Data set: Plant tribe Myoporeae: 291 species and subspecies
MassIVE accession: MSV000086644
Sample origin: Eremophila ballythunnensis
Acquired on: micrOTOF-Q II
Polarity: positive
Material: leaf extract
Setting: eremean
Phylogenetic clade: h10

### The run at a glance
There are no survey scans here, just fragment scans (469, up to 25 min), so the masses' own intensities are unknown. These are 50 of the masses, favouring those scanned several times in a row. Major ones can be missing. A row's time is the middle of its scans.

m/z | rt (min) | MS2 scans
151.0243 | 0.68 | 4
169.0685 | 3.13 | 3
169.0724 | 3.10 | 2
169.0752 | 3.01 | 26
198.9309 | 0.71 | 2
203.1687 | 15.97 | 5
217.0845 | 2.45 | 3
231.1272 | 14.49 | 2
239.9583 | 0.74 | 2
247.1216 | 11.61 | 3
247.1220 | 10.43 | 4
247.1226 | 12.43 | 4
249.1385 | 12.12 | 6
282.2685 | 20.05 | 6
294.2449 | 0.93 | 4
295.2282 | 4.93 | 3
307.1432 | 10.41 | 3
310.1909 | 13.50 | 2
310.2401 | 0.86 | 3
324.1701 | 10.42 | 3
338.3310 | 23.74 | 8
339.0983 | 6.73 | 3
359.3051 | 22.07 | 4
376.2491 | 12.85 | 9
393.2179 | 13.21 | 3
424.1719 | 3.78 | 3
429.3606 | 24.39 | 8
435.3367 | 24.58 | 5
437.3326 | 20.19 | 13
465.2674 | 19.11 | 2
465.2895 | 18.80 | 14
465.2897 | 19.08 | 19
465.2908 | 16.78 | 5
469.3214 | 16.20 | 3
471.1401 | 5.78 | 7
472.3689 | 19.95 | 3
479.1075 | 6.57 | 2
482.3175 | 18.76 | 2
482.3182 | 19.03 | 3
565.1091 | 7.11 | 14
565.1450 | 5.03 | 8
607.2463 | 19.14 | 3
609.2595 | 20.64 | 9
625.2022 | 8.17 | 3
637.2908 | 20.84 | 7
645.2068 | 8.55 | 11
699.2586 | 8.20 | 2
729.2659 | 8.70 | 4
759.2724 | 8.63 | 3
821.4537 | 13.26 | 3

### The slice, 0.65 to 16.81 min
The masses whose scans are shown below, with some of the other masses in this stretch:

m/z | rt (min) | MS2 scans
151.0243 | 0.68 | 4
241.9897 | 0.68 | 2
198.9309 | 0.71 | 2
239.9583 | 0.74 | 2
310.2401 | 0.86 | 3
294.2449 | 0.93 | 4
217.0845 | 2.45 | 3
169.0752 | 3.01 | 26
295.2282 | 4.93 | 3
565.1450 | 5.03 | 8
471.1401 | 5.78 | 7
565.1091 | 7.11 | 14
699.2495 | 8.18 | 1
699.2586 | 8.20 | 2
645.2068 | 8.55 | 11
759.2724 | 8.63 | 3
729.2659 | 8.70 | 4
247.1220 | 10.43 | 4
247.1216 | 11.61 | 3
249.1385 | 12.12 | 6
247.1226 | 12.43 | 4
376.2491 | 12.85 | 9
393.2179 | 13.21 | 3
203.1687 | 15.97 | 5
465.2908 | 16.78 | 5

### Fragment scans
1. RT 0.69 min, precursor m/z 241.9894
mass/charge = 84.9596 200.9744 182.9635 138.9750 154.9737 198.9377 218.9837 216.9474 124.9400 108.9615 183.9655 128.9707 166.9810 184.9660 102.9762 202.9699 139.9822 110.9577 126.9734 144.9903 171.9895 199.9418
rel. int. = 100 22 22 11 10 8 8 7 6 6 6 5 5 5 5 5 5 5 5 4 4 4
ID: Reads as inorganic or metal-containing ion. Confidence 0.80.

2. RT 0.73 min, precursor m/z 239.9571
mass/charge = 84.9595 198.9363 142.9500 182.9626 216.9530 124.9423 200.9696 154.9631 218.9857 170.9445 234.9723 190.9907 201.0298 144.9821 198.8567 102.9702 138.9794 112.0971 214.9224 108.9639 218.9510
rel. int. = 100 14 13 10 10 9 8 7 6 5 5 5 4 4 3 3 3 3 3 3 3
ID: Reads as inorganic or metal-containing ion. Confidence 0.80.

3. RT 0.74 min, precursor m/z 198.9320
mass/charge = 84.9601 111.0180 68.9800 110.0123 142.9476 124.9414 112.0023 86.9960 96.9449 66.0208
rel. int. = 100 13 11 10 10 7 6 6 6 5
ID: Reads as inorganic or metal-containing ion. Confidence 0.80.

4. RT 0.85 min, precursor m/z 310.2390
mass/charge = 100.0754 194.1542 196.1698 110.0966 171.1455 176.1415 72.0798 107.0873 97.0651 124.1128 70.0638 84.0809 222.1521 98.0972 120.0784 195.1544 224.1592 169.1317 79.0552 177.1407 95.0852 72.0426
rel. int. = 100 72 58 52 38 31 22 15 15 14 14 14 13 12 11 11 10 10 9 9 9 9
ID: Best ion formula, uncertain: C18H32NO3+. Confidence 0.74.
Peak formulas, by exact mass:
196.1698: C12H22NO+
194.1542: C12H20NO+
176.1415: C12H18N+
124.1128: C8H14N+
110.0966: C7H12N+
107.0873: C8H11+
100.0754: C5H10NO+
98.0972: C6H12N+
97.0651: C6H9O+
95.0852: C7H11+
84.0809: C5H10N+
79.0552: C6H7+
72.0798: C4H10N+
72.0426: C3H6NO+
70.0638: C4H8N+

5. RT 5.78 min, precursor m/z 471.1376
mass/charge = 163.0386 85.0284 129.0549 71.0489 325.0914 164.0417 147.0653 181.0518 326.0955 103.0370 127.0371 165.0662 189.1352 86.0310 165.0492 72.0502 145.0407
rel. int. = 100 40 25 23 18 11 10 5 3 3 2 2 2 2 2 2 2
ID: Reads as metal adduct ion. Confidence 0.58.

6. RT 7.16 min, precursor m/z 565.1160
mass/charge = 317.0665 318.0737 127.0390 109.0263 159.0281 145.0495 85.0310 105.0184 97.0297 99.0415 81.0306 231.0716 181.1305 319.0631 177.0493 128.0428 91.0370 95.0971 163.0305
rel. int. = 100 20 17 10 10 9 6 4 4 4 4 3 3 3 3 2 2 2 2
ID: [M+H]+ of C25H24O15; probably Isorhamnetin 3-(6''-malonylglucoside), COc1cc(-c2oc3cc(O)cc(O)c3c(=O)c2OC2OC(COC(=O)CC(=O)O)C(O)C(O)C2O)ccc1O or a near isomer. This scan alone may not settle the call. Confidence 0.86.
Peak formulas, by exact mass:
317.0665: C16H13O7+
159.0281: C6H7O5+
145.0495: C6H9O4+
127.0390: C6H7O3+
105.0184: C3H5O4+
97.0297: C5H5O2+
Candidates for C25H24O15 [M+H]+, with the chance of each:
Isorhamnetin 3-(6''-malonylglucoside), COc1cc(-c2oc3cc(O)cc(O)c3c(=O)c2OC2OC(COC(=O)CC(=O)O)C(O)C(O)C2O)ccc1O: 0.44
other: 0.56

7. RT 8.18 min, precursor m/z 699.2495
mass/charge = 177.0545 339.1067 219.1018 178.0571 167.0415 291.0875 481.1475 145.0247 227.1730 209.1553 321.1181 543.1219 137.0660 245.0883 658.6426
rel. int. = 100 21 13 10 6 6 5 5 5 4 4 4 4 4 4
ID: Best ion formula, uncertain: C32H43O17+. Confidence 0.78.
Peak formulas, by exact mass:
339.1067: C16H19O8+
321.1181: C13H21O9+
291.0875: C15H15O6+
219.1018: C13H15O3+
209.1553: C13H21O2+
177.0545: C10H9O3+

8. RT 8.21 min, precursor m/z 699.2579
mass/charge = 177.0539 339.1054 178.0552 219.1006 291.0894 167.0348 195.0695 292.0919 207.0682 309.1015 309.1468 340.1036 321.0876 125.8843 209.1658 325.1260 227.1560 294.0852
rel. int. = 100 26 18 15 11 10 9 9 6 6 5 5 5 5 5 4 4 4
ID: C36H43O14+; most likely C36H42O14 as [M+H]+. No structure assigned. Confidence 0.95.
Peak formulas, by exact mass:
339.1054: C16H19O8+
325.1260: C16H21O7+
321.0876: C23H13O2+
309.1468: C20H21O3+
219.1006: C13H15O3+
177.0539: C10H9O3+
167.0348: C8H7O4+
Candidates for C36H42O14 [M+H]+, with the chance of each:
COc1cc(C=CC(=O)OCC2OC(OCC3C(Cc4ccc(O)c(OC)c4)COC3c3ccc(O)c(OC)c3)C(O)C(O)C2O)ccc1O: 0.10
COc1cc(C=CC(=O)OCC2OC(OCC3C(CO)Cc4cc(OC)c(O)cc4C3c3ccc(O)c(OC)c3)C(O)C(O)C2O)ccc1O (in silico): 0.07
COc1cc(C=CC(=O)OCC2OC(Oc3ccc(CC4COC(c5ccc(O)c(OC)c5)C4CO)cc3OC)C(O)C(O)C2O)ccc1O: 0.05
other: 0.78

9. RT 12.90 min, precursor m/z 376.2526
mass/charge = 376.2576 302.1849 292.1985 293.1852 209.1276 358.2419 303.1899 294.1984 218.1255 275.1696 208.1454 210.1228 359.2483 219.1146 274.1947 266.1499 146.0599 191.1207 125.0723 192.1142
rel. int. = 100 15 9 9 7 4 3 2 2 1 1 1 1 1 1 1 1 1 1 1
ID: Best ion formula, uncertain: C21H34N3O3+. Confidence 0.63.
Peak formulas, by exact mass:
376.2576: C21H34N3O3+ precursor
302.1849: C17H24N3O2+ (loss of C4H10O)
294.1984: C19H24N3+
293.1852: C16H25N2O3+ (loss of C5H9N)
292.1985: C16H26N3O2+ (loss of C5H8O)
266.1499: C13H20N3O3+
219.1146: C12H15N2O2+
210.1228: C10H16N3O2+
209.1276: C11H17N2O2+
208.1454: C11H18N3O+
Candidates for C21H33N3O3 [M+H]+, with the chance of each:
CC(C)(C)C(=O)Nc1cc(NC(=O)C(C)(C)C)cc(NC(=O)C(C)(C)C)c1: 0.43
CC(C)CC(=O)Nc1cc(NC(=O)C(C)(C)C)cc(NC(=O)C(C)(C)C)c1: 0.04
other: 0.53

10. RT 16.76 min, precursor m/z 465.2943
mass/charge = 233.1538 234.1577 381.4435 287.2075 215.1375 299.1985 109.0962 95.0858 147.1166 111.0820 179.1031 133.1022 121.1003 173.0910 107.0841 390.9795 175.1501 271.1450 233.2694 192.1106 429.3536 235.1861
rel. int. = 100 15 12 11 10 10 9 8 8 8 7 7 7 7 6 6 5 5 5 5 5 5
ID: Best ion formula, uncertain: C25H41N2O6+. This scan alone may not settle the call. Confidence 0.74.
Peak formulas, by exact mass:
233.1538: C15H21O2+
215.1375: C10H19N2O3+
179.1031: C6H15N2O4+
173.0910: C7H13N2O3+
147.1166: C11H15+
133.1022: C10H13+
121.1003: C9H13+
111.0820: C7H11O+
107.0841: C8H11+
95.0858: C7H11+

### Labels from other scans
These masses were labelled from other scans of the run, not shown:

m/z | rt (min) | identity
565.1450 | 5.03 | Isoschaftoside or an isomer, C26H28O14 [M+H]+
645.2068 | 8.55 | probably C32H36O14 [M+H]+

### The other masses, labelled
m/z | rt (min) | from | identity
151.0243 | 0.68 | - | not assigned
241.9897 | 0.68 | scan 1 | probably an inorganic or metal-containing ion
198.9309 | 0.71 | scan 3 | probably an inorganic or metal-containing ion
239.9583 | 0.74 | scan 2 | probably an inorganic or metal-containing ion
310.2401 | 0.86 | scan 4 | tentatively C18H32NO3+
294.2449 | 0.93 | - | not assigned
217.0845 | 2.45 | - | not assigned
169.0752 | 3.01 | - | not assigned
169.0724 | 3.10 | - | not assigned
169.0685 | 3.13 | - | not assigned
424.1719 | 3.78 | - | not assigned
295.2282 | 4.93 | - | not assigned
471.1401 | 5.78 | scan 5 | probably a metal adduct ion
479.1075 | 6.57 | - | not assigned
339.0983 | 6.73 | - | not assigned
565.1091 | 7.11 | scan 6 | likely Isorhamnetin 3-(6''-malonylglucoside) or an isomer, C25H24O15 [M+H]+
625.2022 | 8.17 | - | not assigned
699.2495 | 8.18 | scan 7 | tentatively C32H43O17+
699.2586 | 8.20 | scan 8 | probably C36H42O14 [M+H]+
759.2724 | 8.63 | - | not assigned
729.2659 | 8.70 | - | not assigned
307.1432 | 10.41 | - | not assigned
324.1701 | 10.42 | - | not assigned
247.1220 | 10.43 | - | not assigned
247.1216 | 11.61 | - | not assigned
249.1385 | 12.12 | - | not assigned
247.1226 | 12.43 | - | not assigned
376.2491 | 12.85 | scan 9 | tentatively C21H34N3O3+
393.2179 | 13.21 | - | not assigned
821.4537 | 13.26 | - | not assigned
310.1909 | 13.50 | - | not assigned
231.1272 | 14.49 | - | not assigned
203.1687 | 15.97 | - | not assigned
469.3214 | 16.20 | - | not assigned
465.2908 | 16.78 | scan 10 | tentatively C25H41N2O6+
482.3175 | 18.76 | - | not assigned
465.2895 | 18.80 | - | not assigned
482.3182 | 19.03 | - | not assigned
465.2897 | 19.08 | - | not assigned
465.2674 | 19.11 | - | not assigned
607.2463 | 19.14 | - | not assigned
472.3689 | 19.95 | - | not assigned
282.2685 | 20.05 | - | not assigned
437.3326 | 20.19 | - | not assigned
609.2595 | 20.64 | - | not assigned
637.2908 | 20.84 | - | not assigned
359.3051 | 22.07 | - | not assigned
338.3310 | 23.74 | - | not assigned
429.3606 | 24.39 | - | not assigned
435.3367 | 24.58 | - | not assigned